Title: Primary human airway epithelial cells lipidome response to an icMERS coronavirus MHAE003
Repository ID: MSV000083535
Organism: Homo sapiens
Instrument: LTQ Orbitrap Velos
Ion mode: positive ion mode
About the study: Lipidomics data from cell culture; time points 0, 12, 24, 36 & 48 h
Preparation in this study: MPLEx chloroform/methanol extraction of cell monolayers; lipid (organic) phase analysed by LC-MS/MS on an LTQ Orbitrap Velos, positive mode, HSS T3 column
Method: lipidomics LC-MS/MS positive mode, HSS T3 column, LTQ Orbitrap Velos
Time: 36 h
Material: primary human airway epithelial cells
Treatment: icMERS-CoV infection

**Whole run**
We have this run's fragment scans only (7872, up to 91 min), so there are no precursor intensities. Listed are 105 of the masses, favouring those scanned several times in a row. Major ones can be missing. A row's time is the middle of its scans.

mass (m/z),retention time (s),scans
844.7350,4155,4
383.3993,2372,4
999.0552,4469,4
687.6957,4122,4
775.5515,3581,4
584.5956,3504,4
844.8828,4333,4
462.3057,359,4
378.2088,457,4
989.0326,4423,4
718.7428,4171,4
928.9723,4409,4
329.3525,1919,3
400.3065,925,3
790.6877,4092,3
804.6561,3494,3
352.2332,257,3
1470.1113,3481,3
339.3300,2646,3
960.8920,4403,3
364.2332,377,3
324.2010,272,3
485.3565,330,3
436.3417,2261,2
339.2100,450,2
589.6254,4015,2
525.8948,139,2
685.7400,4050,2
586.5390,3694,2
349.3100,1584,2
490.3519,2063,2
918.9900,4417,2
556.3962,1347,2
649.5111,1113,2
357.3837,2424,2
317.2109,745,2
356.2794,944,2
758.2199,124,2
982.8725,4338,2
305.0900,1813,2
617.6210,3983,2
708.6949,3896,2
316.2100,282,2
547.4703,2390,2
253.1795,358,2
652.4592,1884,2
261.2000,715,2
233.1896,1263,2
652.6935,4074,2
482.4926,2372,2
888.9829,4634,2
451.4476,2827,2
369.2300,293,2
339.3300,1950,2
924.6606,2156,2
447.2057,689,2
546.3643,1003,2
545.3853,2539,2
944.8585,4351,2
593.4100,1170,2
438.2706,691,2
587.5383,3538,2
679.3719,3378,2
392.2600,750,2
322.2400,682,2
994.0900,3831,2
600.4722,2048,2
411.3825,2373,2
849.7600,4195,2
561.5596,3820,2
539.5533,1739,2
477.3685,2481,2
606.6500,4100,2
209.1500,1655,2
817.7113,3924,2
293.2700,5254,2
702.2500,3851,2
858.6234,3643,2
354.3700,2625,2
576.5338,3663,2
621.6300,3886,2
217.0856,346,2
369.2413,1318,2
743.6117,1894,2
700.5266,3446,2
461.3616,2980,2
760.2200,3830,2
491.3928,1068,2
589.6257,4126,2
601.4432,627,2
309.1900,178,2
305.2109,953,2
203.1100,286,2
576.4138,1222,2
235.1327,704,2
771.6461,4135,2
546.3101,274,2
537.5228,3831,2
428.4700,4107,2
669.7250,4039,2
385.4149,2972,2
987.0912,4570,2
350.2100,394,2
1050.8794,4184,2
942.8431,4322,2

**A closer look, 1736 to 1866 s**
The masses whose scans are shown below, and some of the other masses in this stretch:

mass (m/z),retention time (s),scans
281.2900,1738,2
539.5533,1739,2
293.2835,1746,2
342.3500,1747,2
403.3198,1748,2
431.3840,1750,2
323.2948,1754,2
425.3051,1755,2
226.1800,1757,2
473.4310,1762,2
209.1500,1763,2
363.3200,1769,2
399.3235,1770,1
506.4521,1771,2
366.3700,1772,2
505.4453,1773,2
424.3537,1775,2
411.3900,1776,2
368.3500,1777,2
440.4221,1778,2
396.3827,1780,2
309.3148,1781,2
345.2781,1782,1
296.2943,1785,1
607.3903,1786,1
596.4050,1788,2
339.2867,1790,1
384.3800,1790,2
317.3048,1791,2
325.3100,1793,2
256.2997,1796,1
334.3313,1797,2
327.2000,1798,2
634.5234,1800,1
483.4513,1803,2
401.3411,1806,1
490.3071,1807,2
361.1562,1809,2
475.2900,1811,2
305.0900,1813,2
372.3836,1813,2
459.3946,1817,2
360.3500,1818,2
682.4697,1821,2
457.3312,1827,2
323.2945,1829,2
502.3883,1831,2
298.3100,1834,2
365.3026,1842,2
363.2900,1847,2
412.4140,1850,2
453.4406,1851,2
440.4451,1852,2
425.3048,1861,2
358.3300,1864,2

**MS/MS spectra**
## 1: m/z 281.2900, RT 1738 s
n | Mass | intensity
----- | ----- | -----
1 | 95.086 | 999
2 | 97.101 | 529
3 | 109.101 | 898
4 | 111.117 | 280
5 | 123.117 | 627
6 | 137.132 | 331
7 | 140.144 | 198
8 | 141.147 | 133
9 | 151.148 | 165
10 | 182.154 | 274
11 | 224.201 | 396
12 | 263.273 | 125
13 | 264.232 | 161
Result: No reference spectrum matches. No formula scored well.

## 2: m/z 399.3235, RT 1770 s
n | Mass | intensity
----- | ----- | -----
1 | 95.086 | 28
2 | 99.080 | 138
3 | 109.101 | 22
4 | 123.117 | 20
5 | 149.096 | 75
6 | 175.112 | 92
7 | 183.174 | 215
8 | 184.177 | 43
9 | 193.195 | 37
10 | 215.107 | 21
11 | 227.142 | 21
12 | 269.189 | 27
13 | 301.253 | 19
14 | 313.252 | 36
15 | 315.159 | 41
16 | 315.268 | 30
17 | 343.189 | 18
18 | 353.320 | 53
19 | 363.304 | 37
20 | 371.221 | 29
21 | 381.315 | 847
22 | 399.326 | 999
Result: Ion formula probably C27H43O2+.
Annotated peaks: 399.326 C27H43O2+ precursor; 381.315 C27H41O+ (H2O lost); 363.304 C27H39+ (2 H2O lost); 353.320 C26H41+ (CH2O2 lost); 313.252 C22H33O+ (C5H10O lost); 193.195 C14H25+; 183.174 C12H23O+; 175.112 C12H15O+; 149.096 C10H13O+; 99.080 C6H11O+

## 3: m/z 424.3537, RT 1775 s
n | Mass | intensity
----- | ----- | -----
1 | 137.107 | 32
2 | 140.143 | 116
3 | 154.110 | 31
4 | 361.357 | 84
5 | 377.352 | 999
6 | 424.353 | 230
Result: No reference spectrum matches. Tentative formulas, best first: C24H46N3O3+, score 0.11. Low-mass fragments fit 140.143 C9H18N+.

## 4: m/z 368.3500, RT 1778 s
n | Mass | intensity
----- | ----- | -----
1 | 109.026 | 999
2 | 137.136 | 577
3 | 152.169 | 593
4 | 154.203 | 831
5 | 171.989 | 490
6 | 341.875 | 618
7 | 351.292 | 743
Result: Ion formula probably C23H46NO2+. A better scan would help confirm this. Much of the strong signal is not assigned to this ion.

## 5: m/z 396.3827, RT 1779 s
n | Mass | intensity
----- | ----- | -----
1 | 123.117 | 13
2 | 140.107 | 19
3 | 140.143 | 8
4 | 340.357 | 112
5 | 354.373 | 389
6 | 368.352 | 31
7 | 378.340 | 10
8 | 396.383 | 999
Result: The ion is C25H50NO2+.
Annotated peaks: 396.383 C25H50NO2+ precursor; 368.352 C23H46NO2+ (C2H4 lost); 354.373 C23H48NO+ (C2H2O lost); 340.357 C22H46NO+ (C3H4O lost); 140.107 C8H14NO+

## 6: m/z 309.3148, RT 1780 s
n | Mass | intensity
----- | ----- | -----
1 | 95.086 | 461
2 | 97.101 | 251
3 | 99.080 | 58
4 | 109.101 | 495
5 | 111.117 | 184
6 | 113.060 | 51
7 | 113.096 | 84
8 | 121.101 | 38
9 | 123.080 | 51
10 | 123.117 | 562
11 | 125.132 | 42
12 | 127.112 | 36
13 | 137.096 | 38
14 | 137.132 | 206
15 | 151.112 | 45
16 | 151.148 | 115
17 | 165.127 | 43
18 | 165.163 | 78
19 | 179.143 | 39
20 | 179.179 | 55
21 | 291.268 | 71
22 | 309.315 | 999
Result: The ion is C21H41O+.
Annotated peaks: 309.315 C21H41O+ precursor; 179.179 C13H23+; 165.163 C12H21+; 151.148 C11H19+; 137.132 C10H17+; 127.112 C8H15O+; 125.132 C9H17+; 123.117 C9H15+; 121.101 C9H13+; 113.096 C7H13O+; 111.117 C8H15+; 109.101 C8H13+; 99.080 C6H11O+; 97.101 C7H13+; 95.086 C7H11+

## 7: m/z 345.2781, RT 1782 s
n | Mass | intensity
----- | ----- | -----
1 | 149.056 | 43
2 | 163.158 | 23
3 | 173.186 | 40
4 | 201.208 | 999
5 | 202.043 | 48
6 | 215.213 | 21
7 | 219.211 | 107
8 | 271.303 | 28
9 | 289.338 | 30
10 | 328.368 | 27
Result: The ion is C23H37O2+. A better scan would help confirm this.

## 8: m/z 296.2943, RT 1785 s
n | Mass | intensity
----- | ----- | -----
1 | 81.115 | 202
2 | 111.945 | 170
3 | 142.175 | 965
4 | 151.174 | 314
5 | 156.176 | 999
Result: C19H38NO+; most likely C19H37NO as [M+H]+. No structure assigned. Much of the strong signal is not assigned to this ion.

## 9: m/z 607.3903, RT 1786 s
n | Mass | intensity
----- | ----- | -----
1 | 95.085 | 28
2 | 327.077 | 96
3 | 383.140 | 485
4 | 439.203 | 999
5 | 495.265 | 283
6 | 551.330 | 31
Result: C38H56O4P+; most likely C38H55O4P as [M+H]+. No structure assigned. Likely class: Organic phosphoric acids and derivatives.
Ranked candidates for C38H55O4P [M+H]+: 0.16 CC(C)(C)c1ccc(OP(=O)(Oc2ccc(C(C)(C)C)cc2C(C)(C)C)Oc2ccc(C(C)(C)C)cc2C(C)(C)C)cc1 (in silico); 0.05 (2-tert-butylphenyl) bis(2,4-ditert-butylphenyl) phosphate, CC(C)(C)c1ccc(OP(=O)(Oc2ccccc2C(C)(C)C)Oc2ccc(C(C)(C)C)cc2C(C)(C)C)c(C(C)(C)C)c1; 0.79 not listed
Annotated peaks: 495.265 C30H40O4P+; 439.203 C26H32O4P+; 383.140 C22H24O4P+; 327.077 C18H16O4P+

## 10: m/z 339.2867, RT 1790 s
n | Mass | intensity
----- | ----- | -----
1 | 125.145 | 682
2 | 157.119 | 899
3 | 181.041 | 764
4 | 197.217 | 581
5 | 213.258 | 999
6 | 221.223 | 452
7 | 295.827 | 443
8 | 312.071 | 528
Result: Ion formula probably C21H39O3+. A better scan would help confirm this. Much of the strong signal is not assigned to this ion.

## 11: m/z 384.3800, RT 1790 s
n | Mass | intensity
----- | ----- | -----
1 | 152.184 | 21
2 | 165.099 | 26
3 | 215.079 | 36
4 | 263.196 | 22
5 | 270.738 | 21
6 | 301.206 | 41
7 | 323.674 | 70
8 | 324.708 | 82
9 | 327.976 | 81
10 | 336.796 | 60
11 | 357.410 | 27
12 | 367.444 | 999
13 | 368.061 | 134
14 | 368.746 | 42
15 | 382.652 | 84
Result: Ion formula probably C24H50NO2+. A better scan would help confirm this. Much of the strong signal is not assigned to this ion.

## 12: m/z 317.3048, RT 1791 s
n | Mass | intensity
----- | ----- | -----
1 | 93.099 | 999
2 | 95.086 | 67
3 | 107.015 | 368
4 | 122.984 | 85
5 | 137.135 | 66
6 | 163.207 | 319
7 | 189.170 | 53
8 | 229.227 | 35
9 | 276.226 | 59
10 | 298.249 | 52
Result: The ion is C19H41O3+. A better scan would help confirm this. Much of the strong signal is not assigned to this ion.

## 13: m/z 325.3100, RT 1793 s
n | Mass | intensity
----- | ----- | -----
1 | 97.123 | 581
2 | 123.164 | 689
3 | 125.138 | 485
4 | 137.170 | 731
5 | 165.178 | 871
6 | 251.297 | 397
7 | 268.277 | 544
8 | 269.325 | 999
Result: The ion is C21H41O2+. A better scan would help confirm this.

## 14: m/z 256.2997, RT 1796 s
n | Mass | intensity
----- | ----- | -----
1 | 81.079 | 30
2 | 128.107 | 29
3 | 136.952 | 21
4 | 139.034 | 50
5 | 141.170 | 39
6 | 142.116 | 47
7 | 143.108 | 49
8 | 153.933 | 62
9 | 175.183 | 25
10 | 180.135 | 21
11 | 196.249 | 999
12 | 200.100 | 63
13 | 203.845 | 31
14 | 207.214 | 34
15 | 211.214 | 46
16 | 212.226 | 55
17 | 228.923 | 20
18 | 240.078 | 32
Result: Ion formula probably C17H38N+. Much of the strong signal is not assigned to this ion.

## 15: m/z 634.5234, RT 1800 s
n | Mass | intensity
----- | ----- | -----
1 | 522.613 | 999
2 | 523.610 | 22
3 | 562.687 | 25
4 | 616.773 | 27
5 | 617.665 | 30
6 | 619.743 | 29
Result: Likely inorganic or metal-containing ion. A better scan would help confirm this.

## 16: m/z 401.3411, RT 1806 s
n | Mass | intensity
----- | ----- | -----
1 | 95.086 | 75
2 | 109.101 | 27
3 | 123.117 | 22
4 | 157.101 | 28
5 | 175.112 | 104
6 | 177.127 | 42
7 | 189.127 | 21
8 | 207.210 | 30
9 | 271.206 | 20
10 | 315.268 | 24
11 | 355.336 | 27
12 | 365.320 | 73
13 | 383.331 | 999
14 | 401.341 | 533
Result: The ion is C27H45O2+. Likely class: Steroids and steroid derivatives.
Annotated peaks: 401.341 C27H45O2+ precursor; 383.331 C27H43O+ (H2O lost); 365.320 C27H41+ (2 H2O lost); 177.127 C12H17O+; 175.112 C12H15O+; 95.086 C7H11+

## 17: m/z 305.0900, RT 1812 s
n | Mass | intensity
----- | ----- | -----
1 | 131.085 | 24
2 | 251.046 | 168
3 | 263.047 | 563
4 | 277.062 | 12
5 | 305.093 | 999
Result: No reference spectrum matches. Tentative formulas, best first: C18H13N2O3+, score 0.08.

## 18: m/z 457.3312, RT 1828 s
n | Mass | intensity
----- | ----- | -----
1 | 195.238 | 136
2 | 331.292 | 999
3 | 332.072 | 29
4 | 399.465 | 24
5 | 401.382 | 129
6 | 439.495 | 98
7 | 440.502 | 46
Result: Ion formula probably C29H45O4+. A better scan would help confirm this. Much of the strong signal is not assigned to this ion.

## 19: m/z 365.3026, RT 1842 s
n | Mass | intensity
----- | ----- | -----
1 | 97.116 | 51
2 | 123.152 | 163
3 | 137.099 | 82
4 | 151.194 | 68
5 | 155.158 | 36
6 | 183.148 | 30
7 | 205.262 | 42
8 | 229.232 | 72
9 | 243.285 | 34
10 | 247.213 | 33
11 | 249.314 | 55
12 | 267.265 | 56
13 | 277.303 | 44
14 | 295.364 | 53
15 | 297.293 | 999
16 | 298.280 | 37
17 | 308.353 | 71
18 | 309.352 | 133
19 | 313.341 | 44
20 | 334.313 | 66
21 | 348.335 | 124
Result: Ion formula probably C23H41O3+. A better scan would help confirm this.

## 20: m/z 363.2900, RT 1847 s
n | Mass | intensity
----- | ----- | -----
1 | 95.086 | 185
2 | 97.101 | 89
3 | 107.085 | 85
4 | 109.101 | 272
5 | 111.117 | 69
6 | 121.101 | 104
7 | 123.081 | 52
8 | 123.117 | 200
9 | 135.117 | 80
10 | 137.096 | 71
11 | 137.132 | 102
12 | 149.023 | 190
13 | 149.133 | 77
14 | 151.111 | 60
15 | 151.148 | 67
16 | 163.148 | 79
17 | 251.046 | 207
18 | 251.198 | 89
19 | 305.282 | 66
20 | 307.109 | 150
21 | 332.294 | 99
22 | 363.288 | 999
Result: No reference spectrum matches. No formula scored well. Low-mass fragments fit 163.148 C12H19+, 151.148 C11H19+, 149.133 C11H17+, 137.132 C10H17+, 135.117 C10H15+, 123.117 C9H15+, 123.081 C8H11O+, 121.101 C9H13+, 111.117 C8H15+, 109.101 C8H13+, 107.085 C8H11+, 97.101 C7H13+, 95.086 C7H11+.

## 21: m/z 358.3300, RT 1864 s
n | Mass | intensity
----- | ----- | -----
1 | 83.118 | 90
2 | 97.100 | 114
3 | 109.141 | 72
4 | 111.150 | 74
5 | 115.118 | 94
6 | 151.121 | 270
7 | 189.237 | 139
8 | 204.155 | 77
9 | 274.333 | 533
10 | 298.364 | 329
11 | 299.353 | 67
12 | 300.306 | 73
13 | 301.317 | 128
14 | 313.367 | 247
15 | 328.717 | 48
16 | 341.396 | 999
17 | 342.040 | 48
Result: Ion formula probably C21H44NO3+.

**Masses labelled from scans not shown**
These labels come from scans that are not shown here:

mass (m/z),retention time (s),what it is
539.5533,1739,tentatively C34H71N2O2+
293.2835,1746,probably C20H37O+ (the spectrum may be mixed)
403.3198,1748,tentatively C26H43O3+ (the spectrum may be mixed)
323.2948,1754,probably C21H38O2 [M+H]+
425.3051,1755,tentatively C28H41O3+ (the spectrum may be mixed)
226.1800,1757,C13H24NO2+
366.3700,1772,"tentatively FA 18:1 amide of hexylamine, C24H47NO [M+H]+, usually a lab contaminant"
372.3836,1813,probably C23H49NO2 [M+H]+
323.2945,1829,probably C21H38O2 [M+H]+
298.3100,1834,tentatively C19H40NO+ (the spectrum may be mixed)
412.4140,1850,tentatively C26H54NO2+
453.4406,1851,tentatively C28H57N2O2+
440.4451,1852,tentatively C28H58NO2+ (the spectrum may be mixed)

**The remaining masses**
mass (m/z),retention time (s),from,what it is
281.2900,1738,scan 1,no label
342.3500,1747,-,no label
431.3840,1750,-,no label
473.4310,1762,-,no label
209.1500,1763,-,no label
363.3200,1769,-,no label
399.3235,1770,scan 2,tentatively C27H43O2+
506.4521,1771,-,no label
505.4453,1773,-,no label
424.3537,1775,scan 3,no label
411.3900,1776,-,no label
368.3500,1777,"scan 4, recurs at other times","tentatively C23H46NO2+ (the spectrum may be mixed) (perhaps background, or a peak's tail)"
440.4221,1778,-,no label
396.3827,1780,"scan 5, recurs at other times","C25H50NO2+ (perhaps background, or a peak's tail)"
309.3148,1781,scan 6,C21H41O+
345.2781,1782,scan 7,probably C23H37O2+
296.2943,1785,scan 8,probably C19H37NO [M+H]+ (the spectrum may be mixed)
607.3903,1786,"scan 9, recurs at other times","probably C38H55O4P [M+H]+ (perhaps background, or a peak's tail)"
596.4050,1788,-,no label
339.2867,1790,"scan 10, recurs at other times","tentatively C21H39O3+ (the spectrum may be mixed) (perhaps background, or a peak's tail)"
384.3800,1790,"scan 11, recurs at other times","tentatively C24H50NO2+ (the spectrum may be mixed) (perhaps background, or a peak's tail)"
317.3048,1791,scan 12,probably C19H41O3+ (the spectrum may be mixed)
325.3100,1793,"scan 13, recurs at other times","probably C21H41O2+ (perhaps background, or a peak's tail)"
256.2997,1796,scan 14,tentatively C17H38N+ (the spectrum may be mixed)
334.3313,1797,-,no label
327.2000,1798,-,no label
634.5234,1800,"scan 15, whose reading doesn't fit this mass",no label
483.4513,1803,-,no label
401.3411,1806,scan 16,C27H45O2+
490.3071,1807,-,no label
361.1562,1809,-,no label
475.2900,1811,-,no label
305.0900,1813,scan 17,no label
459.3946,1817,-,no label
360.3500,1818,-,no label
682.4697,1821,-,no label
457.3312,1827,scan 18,tentatively C29H45O4+ (the spectrum may be mixed)
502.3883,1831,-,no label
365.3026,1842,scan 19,tentatively C23H41O3+
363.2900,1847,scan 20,no label
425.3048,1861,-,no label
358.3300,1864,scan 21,tentatively C21H44NO3+